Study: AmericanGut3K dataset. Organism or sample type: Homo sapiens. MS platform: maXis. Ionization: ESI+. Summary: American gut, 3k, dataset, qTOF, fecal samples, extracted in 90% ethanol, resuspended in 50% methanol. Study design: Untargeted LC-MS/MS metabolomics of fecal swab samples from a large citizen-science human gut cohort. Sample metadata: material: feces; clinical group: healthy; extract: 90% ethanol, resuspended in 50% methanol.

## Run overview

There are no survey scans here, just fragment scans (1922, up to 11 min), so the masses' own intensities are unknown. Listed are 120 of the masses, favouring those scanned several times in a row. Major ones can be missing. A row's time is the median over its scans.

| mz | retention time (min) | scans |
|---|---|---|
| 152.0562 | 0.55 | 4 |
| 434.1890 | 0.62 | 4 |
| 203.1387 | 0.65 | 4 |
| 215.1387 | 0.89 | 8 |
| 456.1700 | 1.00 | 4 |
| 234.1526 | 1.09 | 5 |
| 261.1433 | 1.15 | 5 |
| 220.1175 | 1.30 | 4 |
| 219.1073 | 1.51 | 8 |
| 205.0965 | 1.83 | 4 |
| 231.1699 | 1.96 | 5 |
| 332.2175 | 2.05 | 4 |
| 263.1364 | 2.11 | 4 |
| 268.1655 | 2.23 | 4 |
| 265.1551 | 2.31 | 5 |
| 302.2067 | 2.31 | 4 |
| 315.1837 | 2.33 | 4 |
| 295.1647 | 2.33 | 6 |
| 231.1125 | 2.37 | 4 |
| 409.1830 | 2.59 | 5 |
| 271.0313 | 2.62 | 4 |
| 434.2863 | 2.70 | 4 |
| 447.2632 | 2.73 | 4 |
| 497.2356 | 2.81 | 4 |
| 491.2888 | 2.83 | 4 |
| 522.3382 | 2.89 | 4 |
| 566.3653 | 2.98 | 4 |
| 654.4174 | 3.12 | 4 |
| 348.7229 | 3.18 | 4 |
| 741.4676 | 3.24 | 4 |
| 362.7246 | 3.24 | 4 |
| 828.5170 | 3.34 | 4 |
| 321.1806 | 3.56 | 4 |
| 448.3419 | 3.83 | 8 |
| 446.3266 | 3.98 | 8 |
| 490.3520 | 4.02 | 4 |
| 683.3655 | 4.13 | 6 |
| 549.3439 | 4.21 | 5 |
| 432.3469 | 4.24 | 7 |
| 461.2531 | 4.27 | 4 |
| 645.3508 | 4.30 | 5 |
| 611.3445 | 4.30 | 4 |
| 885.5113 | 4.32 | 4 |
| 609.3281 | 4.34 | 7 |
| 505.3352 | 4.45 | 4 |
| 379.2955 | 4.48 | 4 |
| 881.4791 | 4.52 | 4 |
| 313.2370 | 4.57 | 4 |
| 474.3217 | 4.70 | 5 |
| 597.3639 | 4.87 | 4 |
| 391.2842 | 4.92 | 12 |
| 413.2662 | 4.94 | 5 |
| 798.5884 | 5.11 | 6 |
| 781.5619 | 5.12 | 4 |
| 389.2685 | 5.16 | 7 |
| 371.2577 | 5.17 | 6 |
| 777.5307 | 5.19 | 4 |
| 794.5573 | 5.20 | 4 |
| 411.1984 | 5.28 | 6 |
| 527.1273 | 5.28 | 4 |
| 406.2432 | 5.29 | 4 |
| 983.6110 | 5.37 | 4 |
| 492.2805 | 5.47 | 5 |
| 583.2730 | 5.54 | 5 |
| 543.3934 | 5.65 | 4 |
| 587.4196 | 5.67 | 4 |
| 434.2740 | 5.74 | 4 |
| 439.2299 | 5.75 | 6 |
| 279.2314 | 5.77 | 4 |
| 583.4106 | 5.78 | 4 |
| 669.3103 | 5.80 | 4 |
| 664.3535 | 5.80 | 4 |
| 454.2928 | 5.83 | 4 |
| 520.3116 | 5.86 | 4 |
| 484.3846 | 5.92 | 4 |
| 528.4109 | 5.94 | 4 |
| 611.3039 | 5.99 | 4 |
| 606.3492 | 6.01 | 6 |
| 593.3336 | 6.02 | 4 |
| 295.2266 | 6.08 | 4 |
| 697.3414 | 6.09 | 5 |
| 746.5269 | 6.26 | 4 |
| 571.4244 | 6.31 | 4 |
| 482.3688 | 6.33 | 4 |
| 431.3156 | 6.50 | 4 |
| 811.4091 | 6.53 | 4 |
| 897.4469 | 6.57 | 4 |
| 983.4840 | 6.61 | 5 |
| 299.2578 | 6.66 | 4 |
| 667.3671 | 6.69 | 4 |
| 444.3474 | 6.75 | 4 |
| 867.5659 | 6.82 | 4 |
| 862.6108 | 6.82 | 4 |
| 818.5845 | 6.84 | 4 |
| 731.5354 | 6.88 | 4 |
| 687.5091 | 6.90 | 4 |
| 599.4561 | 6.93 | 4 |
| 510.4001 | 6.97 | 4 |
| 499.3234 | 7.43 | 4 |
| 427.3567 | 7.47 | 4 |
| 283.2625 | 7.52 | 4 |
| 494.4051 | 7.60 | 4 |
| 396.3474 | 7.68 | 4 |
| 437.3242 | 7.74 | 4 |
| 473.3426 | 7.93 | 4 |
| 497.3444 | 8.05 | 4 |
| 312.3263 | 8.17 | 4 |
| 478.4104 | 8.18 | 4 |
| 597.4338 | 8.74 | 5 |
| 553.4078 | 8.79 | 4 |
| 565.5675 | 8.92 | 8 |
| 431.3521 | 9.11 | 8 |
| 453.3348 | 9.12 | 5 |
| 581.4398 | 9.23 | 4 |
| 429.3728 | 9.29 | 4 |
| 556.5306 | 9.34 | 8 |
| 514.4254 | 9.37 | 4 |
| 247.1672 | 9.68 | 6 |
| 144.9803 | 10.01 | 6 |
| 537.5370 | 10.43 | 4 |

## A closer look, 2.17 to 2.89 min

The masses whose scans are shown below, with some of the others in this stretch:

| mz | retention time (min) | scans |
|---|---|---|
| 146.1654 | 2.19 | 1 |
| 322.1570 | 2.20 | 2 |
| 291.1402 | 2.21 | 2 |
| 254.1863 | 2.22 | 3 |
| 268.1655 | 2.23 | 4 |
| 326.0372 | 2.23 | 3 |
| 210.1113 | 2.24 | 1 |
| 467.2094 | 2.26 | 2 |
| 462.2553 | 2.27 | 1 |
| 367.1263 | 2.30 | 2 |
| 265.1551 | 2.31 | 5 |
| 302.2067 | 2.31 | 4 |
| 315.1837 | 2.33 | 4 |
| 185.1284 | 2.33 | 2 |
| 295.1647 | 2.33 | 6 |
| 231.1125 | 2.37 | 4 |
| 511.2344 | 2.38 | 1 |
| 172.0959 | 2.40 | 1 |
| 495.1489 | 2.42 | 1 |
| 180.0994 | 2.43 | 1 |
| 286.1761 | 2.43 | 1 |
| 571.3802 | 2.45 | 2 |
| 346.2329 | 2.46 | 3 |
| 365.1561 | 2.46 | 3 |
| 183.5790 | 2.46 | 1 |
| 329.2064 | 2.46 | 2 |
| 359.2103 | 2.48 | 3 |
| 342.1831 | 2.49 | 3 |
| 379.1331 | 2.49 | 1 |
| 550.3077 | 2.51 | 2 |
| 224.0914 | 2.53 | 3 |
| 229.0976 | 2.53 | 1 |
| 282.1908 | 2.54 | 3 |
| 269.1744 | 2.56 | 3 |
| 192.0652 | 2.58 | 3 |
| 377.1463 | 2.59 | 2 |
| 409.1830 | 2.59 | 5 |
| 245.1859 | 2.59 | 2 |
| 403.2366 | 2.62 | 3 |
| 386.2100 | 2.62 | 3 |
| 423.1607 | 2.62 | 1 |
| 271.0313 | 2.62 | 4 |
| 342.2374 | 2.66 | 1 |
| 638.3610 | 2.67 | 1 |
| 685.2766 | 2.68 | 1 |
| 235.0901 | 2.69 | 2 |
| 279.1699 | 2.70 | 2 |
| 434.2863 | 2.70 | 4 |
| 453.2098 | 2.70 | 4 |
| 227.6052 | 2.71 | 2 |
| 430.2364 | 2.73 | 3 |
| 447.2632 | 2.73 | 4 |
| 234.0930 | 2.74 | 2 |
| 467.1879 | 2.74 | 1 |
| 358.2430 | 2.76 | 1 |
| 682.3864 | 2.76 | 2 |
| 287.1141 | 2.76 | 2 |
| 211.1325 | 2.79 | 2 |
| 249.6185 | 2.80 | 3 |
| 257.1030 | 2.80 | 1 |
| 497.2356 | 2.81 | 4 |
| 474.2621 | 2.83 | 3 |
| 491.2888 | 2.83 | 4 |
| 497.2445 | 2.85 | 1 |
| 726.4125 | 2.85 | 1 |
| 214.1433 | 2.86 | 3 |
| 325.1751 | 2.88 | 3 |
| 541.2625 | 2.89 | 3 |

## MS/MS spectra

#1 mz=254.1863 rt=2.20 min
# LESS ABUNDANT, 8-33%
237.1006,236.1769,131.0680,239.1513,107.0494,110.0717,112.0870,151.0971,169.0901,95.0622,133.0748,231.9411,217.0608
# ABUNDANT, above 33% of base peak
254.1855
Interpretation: Ion formula probably C13H24N3O2+. A better scan would help confirm this.

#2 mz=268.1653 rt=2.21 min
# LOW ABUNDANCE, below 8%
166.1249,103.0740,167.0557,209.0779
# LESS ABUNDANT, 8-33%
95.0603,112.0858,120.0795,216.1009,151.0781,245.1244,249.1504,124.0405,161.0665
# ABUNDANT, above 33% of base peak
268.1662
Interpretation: Ion formula probably C13H22N3O3+.

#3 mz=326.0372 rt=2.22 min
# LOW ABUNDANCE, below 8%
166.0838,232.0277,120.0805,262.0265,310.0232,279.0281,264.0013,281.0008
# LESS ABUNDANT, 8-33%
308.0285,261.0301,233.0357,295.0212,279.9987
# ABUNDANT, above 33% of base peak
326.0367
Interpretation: Ion formula probably C11H12N5O3S2+. A better scan would help confirm this.

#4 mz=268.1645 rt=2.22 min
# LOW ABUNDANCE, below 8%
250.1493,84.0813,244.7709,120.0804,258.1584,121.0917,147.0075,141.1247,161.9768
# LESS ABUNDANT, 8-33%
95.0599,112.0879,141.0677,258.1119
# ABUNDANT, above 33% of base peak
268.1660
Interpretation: C13H22N3O3+; most likely C13H21N3O3 as [M+H]+. No structure assigned.

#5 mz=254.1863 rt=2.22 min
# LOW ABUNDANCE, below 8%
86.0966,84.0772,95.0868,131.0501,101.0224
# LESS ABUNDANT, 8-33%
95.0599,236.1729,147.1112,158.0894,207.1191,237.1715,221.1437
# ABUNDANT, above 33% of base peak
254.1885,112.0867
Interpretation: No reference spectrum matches. Formula: undetermined. Fragments with one fitting formula: 95.0599 C5H7N2+, 86.0966 C5H12N+. Often a marker: 86.0966 (leucine or isoleucine immonium); isomers are possible.

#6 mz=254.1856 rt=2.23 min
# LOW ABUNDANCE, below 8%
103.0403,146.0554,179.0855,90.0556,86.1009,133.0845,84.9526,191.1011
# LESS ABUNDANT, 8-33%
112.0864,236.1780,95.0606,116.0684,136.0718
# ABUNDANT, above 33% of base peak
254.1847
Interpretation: C13H24N3O2+; most likely C13H23N3O2 as [M+H]+. No structure assigned.

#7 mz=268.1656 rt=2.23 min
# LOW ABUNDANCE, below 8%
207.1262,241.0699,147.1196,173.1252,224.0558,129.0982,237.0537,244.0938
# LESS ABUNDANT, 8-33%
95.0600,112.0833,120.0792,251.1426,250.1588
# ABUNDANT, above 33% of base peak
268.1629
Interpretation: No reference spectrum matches. Formula: undetermined. Fragments with one fitting formula: 95.0600 C5H7N2+.

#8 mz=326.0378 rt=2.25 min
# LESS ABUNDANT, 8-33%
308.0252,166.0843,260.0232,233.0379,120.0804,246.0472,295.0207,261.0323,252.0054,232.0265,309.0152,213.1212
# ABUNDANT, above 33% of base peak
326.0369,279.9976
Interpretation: Ion formula probably C11H12N5O3S2+.

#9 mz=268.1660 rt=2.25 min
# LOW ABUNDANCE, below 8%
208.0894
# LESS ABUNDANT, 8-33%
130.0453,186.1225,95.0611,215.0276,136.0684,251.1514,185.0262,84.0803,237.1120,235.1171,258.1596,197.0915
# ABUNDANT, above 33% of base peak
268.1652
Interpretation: Ion formula probably C13H22N3O3+. A better scan would help confirm this.

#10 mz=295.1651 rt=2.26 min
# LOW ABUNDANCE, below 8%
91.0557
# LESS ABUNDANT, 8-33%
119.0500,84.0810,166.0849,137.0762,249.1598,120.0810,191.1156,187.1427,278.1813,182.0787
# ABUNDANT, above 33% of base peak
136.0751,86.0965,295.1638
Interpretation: C15H23N2O4+; most likely C15H22N2O4 as [M+H]+. No structure assigned. (p = 0.99). Class: Carboxylic acids and derivatives.
Ranked candidates for C15H22N2O4 [M+H]+:
H-Leu-Tyr-OH, CC(C)CC(N)C(=O)NC(Cc1ccc(O)cc1)C(=O)O 7%
H-Tyr-Leu-OH, CC(C)CC(NC(=O)C(N)Cc1ccc(O)cc1)C(=O)O 4%
H-Tyr-Ile-OH, CCC(C)C(NC(=O)C(N)Cc1ccc(O)cc1)C(=O)O 3%
something else 86%
Peak formulas, by exact mass:
84.0810 C5H10N+
86.0965 C5H12N+
120.0810 C8H10N+
136.0751 C8H10NO+
166.0849 C9H12NO2+
187.1427 C9H19N2O2+
249.1598 C14H21N2O2+ loss of CH2O2
295.1638 C15H23N2O4+ (precursor)

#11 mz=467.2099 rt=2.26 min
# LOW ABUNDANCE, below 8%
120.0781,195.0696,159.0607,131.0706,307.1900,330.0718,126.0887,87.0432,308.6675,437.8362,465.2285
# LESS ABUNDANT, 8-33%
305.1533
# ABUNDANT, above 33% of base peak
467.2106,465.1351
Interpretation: Ion formula probably C18H36NaO12+. A better scan would help confirm this.

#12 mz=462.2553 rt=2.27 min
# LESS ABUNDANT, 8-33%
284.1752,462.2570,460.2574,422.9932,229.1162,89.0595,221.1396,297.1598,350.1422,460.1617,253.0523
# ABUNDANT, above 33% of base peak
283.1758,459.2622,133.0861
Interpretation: Ion formula probably C18H40NO12+. A better scan would help confirm this.

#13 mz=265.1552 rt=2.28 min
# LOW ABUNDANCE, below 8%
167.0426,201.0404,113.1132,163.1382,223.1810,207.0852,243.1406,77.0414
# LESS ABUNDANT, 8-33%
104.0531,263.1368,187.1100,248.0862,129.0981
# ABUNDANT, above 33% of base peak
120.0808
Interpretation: C14H21N2O3+; most likely C14H20N2O3 as [M+H]+. No structure assigned. (p = 0.90).
Ranked candidates for C14H20N2O3 [M+H]+:
Phenylalanylvaline, CC(C)C(NC(=O)C(N)Cc1ccccc1)C(=O)O 11%
something else 89%
Peak formulas, by exact mass:
120.0808 C8H10N+

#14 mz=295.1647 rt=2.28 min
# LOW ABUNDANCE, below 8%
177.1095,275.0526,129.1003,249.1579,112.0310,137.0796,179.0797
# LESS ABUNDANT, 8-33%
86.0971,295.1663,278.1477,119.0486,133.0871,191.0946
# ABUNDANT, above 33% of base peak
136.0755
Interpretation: Tentatively H-Tyr-Ile-OH, CCC(C)C(NC(=O)C(N)Cc1ccc(O)cc1)C(=O)O or a related isomer (C15H22N2O4, [M+H]+). (p = 0.58). Class: Carboxylic acids and derivatives.
Peak formulas, by exact mass:
86.0971 C5H12N+
119.0486 C8H7O+
136.0755 C8H10NO+
249.1579 C14H21N2O2+ loss of CH2O2
295.1663 C15H23N2O4+ (precursor)

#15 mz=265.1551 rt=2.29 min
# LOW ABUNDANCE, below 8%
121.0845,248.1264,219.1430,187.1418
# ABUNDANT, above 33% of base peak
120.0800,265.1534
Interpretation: C14H21N2O3+; most likely C14H20N2O3 as [M+H]+. No structure assigned. A better scan would help confirm this. (p = 0.84).
Ranked candidates for C14H20N2O3 [M+H]+:
Phenylalanylvaline, CC(C)C(NC(=O)C(N)Cc1ccccc1)C(=O)O 29%
something else 71%
Peak formulas, by exact mass:
120.0800 C8H10N+
248.1264 C14H18NO3+ loss of NH3
265.1534 C14H21N2O3+ (precursor)

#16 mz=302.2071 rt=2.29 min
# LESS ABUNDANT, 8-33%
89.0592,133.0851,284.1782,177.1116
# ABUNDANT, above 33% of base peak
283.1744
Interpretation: Reads as magnesium adduct ion (MgC16H31O2Na+). (p = 0.53)

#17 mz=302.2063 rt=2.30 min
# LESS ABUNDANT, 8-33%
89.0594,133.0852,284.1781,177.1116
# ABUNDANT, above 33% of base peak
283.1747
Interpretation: Reads as magnesium adduct ion (MgC16H31O2Na+). (p = 0.53)

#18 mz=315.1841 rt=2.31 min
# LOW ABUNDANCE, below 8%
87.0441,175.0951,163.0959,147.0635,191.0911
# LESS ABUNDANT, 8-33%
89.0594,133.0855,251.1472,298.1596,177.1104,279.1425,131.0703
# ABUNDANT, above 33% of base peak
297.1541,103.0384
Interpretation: Reads as magnesium adduct ion (MgC15H31O3S+). (p = 0.50)

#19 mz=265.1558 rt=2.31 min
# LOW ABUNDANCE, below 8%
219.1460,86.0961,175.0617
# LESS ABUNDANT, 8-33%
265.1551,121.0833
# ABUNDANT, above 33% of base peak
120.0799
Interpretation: C14H21N2O3+; most likely C14H20N2O3 as [M+H]+. No structure assigned. A better scan would help confirm this. (p = 0.84).
Ranked candidates for C14H20N2O3 [M+H]+:
Phenylalanylvaline, CC(C)C(NC(=O)C(N)Cc1ccccc1)C(=O)O 19%
something else 81%
Peak formulas, by exact mass:
86.0961 C5H12N+
120.0799 C8H10N+
265.1551 C14H21N2O3+ (precursor)

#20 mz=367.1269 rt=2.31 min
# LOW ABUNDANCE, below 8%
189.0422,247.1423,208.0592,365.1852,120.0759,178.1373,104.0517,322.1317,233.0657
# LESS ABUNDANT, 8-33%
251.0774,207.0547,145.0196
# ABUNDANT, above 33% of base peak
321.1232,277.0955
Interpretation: Ion formula probably C20H19N2O5+. A better scan would help confirm this. (p = 0.78).
Peak formulas, by exact mass:
207.0547 C13H7N2O+
208.0592 C10H10NO4+
251.0774 C12H13NO5+•
277.0955 C17H13N2O2+ loss of C3H6O3
321.1232 C19H17N2O3+ loss of CH2O2

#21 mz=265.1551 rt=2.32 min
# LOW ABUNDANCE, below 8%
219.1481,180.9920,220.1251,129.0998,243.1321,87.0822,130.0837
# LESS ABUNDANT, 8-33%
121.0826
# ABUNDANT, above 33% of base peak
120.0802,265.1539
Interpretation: C14H21N2O3+; most likely C14H20N2O3 as [M+H]+. No structure assigned. (p = 0.90). Class: Carboxylic acids and derivatives.
Ranked candidates for C14H20N2O3 [M+H]+:
Phenylalanylvaline, CC(C)C(NC(=O)C(N)Cc1ccccc1)C(=O)O 32%
something else 68%
Peak formulas, by exact mass:
120.0802 C8H10N+
219.1481 C13H19N2O+ loss of CH2O2
265.1539 C14H21N2O3+ (precursor)

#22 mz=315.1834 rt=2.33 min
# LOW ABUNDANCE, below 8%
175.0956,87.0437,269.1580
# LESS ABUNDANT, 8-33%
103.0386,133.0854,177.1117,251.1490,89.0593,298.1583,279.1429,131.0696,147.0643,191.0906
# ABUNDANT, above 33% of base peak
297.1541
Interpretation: Reads as magnesium adduct ion (MgC15H31O3S+). (p = 0.50)

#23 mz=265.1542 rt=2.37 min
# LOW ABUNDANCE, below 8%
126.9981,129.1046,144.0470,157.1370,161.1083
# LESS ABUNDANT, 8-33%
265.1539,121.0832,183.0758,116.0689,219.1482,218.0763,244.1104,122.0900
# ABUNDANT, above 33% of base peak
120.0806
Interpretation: C14H21N2O3+; most likely C14H20N2O3 as [M+H]+. No structure assigned. (p = 0.90). Class: Carboxylic acids and derivatives.
Ranked candidates for C14H20N2O3 [M+H]+:
Phenylalanylvaline, CC(C)C(NC(=O)C(N)Cc1ccccc1)C(=O)O 22%
something else 78%
Peak formulas, by exact mass:
120.0806 C8H10N+
183.0758 C8H11N2O3+ loss of C6H10
219.1482 C13H19N2O+ loss of CH2O2
265.1539 C14H21N2O3+ (precursor)

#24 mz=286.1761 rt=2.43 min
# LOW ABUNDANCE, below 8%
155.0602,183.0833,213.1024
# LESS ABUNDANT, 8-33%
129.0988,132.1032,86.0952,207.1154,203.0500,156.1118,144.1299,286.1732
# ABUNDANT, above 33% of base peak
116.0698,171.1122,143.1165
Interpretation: C13H24N3O4+; most likely C13H23N3O4 as [M+H]+. No structure assigned. (p = 0.94). Class: Carboxylic acids and derivatives.
Ranked candidates for C13H23N3O4 [M+H]+:
Gly-Leu-Pro, CC(C)CC(NC(=O)CN)C(=O)N1CCCC1C(=O)O 16%
Gly-Ile-Pro, CCC(C)C(NC(=O)CN)C(=O)N1CCCC1C(=O)O 9%
CC(C)CC(N)C(=O)NCC(=O)N1CCCC1C(=O)O 9%
Ile-Gly-Pro, CCC(C)C(N)C(=O)NCC(=O)N1CCCC1C(=O)O 8%
Ala-Val-Pro, CC(N)C(=O)NC(C(=O)N1CCCC1C(=O)O)C(C)C 8%
something else 50%
Peak formulas, by exact mass:
116.0698 C5H10NO2+
155.0602 C10H7N2+
156.1118 C7H14N3O+
171.1122 C8H15N2O2+
286.1732 C13H24N3O4+ (precursor)

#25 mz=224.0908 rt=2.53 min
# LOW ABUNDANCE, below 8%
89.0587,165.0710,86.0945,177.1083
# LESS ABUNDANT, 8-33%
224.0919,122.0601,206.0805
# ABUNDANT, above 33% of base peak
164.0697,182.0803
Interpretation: C11H14NO4+; most likely C11H13NO4 as [M+H]+. No structure assigned. (p = 0.95). Class: Phenylpropanoic acids.
Ranked candidates for C11H13NO4 [M+H]+:
3-(3-acetamido-4-hydroxyphenyl)propanoic acid, CC(=O)Nc1cc(CCC(=O)O)ccc1O 26%
something else 74%
Peak formulas, by exact mass:
89.0587 C4H9O2+
122.0601 C7H8NO+
164.0697 C9H10NO2+ loss of C2H4O2
182.0803 C9H12NO3+ loss of C2H2O
206.0805 C11H12NO3+ loss of H2O
224.0919 C11H14NO4+ (precursor)

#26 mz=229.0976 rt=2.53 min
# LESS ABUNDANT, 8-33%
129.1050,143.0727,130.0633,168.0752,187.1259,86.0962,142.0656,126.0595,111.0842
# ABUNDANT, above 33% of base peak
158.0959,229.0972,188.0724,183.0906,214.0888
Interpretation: Ion formula probably C13H13N2O2+. (p = 0.83).
Peak formulas, by exact mass:
142.0656 C10H8N+ loss of C3H5NO2
143.0727 C10H9N+•
158.0959 C11H12N+ loss of C2HNO2
183.0906 C12H11N2+ loss of CH2O2
229.0972 C13H13N2O2+ (precursor)

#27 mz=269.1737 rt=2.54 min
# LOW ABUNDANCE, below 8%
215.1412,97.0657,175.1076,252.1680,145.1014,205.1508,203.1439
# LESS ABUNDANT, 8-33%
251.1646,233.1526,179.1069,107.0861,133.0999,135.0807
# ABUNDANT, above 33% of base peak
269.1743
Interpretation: Formula only (level 4): ion C15H25O4+; adduct uncertain.
Peak formulas, by exact mass:
107.0861 C8H11+
133.0999 C10H13+
135.0807 C9H11O+
145.1014 C11H13+
179.1069 C11H15O2+ loss of C4H10O2
203.1439 C14H19O+
215.1412 C15H19O+ loss of 3 H2O
233.1526 C15H21O2+ loss of 2 H2O
251.1646 C15H23O3+ loss of H2O
269.1743 C15H25O4+ (precursor)

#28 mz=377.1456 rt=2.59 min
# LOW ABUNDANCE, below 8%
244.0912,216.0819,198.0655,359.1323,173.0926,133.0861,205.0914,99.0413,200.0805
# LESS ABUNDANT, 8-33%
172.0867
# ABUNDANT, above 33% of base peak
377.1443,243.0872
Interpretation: Tentative: Riboflavin (C17H20N4O6, [M+H]+), Cc1cc2nc3c(=O)[nH]c(=O)nc-3n(CC(O)C(O)C(O)CO)c2cc1C, or a close isomer. Compound class: Pteridines and derivatives.
Peak formulas, by exact mass:
172.0867 C10H10N3+
198.0655 C11H8N3O+
200.0805 C11H10N3O+
359.1323 C17H19N4O5+ loss of H2O
377.1443 C17H21N4O6+ (precursor)

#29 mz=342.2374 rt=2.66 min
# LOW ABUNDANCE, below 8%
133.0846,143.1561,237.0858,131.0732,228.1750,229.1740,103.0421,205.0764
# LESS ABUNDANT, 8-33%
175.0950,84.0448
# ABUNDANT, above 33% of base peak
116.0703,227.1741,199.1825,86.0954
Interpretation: C17H32N3O4+; most likely C17H31N3O4 as [M+H]+. No structure assigned. A better scan would help confirm this. (p = 0.71).
Ranked candidates for C17H31N3O4 [M+H]+:
Ile-Ile-Pro, CCC(C)C(N)C(=O)NC(C(=O)N1CCCC1C(=O)O)C(C)CC 14%
Ile-Leu-Pro, CCC(C)C(N)C(=O)NC(CC(C)C)C(=O)N1CCCC1C(=O)O 12%
Leu-Ile-Pro, CCC(C)C(NC(=O)C(N)CC(C)C)C(=O)N1CCCC1C(=O)O 12%
Leu-Leu-Pro, CC(C)CC(N)C(=O)NC(CC(C)C)C(=O)N1CCCC1C(=O)O 9%
something else 53%
Peak formulas, by exact mass:
84.0448 C4H6NO+
86.0954 C5H12N+
116.0703 C5H10NO2+
227.1741 C12H23N2O2+

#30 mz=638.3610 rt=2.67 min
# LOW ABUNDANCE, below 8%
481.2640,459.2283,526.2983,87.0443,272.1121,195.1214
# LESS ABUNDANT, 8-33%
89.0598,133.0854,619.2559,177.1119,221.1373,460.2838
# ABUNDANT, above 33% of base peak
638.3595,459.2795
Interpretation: C26H56NO16+; most likely C26H52O16 as [M+NH4]+. No structure assigned. (p = 0.90). Class: Organooxygen compounds.
Ranked candidates for C26H52O16 [M+NH4]+:
OCCOCCOCCOCCOCCOCCOCCOCCOCCOCCOC1OC(CO)C(O)C(O)C1O (in silico) 21%
something else 79%
Peak formulas, by exact mass:
87.0443 C4H7O2+
89.0598 C4H9O2+
133.0854 C6H13O3+
177.1119 C8H17O4+
195.1214 C8H19O5+
221.1373 C10H21O5+
272.1121 C12H18NO6+
459.2795 C20H43O11+
638.3595 C26H56NO16+ (precursor)

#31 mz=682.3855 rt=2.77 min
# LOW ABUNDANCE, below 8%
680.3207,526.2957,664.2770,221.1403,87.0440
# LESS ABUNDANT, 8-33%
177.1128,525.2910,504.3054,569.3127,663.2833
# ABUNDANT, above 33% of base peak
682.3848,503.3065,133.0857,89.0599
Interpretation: C28H60NO17+; most likely C28H56O17 as [M+NH4]+. No structure assigned. (p = 0.91). Class: Organooxygen compounds.
Ranked candidates for C28H56O17 [M+NH4]+:
OCCOCCOCCOCCOCCOCCOCCOCCOCCOCCOCCOC1OC(CO)C(O)C(O)C1O (in silico) 22%
something else 78%
Peak formulas, by exact mass:
87.0440 C4H7O2+
89.0599 C4H9O2+
133.0857 C6H13O3+
177.1128 C8H17O4+
503.3065 C22H47O12+
569.3127 C26H49O13+
682.3848 C28H60NO17+ (precursor)

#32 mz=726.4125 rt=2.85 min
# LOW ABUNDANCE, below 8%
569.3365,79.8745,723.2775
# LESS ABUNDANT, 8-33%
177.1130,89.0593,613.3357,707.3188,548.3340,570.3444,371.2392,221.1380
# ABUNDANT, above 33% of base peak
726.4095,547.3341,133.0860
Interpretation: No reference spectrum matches. Formula: undetermined. Fragments with one fitting formula: 133.0860 C6H13O3+, 89.0593 C4H9O2+. Often a marker: 133.0860 (polyethylene glycol unit), 89.0593 (polyethylene glycol unit); isomers are possible.

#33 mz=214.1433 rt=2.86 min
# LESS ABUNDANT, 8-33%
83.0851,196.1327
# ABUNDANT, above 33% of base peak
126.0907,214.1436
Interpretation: Composition C11H20NO3+; not identified further. (p = 1.00).
Peak formulas, by exact mass:
83.0851 C6H11+
126.0907 C7H12NO+ loss of C4H8O2
196.1327 C11H18NO2+ loss of H2O
214.1436 C11H20NO3+ (precursor)

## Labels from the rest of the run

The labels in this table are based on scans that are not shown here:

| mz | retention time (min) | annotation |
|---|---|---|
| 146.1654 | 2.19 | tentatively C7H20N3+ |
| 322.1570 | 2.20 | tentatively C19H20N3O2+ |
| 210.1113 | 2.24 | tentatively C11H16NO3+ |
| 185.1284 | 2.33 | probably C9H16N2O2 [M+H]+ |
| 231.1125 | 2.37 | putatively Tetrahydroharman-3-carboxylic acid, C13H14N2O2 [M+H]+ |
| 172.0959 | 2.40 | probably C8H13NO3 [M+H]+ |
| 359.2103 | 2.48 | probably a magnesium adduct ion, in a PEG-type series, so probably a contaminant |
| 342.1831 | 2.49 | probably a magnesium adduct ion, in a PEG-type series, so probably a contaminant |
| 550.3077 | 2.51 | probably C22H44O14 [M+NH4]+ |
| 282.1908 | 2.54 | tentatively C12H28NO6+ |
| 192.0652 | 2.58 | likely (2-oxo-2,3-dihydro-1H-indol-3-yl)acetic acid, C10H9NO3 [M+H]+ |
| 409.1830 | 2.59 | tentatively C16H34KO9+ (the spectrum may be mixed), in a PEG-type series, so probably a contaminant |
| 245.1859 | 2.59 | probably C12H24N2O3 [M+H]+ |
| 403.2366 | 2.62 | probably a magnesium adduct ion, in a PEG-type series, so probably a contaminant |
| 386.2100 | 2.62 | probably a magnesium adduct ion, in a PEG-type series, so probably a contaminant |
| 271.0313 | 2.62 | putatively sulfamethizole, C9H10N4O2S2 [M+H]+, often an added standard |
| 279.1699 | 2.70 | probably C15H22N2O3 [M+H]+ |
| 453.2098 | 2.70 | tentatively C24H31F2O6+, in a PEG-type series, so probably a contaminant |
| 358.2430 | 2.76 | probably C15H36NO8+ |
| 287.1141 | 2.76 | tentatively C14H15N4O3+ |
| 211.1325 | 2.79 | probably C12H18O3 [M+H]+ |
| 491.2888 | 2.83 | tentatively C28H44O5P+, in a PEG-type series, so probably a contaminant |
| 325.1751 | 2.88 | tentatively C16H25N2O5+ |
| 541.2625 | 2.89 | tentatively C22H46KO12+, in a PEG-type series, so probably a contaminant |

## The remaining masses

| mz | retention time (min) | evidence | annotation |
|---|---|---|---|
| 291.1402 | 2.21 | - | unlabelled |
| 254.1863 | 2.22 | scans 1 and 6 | probably C13H23N3O2 [M+H]+ |
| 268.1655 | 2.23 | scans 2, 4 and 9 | probably C13H21N3O3 [M+H]+ |
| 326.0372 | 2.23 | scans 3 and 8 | tentatively C11H12N5O3S2+ |
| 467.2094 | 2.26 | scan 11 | tentatively C18H36NaO12+ |
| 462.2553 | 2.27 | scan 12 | tentatively C18H40NO12+ |
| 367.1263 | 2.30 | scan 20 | tentatively C20H19N2O5+ |
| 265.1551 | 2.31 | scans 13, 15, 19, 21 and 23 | probably C14H20N2O3 [M+H]+ |
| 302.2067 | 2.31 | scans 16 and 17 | probably a magnesium adduct ion |
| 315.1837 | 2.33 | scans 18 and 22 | probably a magnesium adduct ion, in a PEG-type series, so probably a contaminant |
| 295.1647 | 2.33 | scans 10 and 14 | tentatively H-Tyr-Ile-OH or an isomer, C15H22N2O4 [M+H]+ |
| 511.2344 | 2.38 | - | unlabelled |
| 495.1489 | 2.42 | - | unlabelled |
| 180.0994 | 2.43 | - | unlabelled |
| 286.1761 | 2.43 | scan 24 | probably C13H23N3O4 [M+H]+ |
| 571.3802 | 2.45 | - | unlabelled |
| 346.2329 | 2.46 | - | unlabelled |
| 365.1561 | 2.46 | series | probably a PEG-type polymer or detergent, in a series with steps of C2H4O |
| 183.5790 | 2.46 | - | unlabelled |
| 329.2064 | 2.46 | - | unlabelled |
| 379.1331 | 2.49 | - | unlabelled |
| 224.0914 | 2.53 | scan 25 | probably C11H13NO4 [M+H]+ |
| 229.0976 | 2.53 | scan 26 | tentatively C13H13N2O2+ |
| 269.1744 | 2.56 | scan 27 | C15H25O4+ |
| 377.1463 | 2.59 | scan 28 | tentatively Riboflavin or an isomer, C17H20N4O6 [M+H]+ |
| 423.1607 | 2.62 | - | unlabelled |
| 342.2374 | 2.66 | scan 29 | probably C17H31N3O4 [M+H]+ |
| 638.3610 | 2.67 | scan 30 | probably C26H52O16 [M+NH4]+ |
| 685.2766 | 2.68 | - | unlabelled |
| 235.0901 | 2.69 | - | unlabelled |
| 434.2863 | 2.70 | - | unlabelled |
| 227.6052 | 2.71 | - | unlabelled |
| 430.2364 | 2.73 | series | probably a PEG-type polymer or detergent, in a series with steps of C2H4O |
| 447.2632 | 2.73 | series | probably a PEG-type polymer or detergent, in a series with steps of C2H4O |
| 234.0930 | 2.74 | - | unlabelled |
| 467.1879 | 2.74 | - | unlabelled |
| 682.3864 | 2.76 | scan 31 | probably C28H56O17 [M+NH4]+ |
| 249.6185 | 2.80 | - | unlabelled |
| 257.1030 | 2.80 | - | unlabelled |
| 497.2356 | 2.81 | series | probably a PEG-type polymer or detergent, in a series with steps of C2H4O |
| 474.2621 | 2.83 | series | probably a PEG-type polymer or detergent, in a series with steps of C2H4O |
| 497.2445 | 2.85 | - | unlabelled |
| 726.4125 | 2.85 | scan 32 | unlabelled |
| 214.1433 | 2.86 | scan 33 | C11H20NO3+ |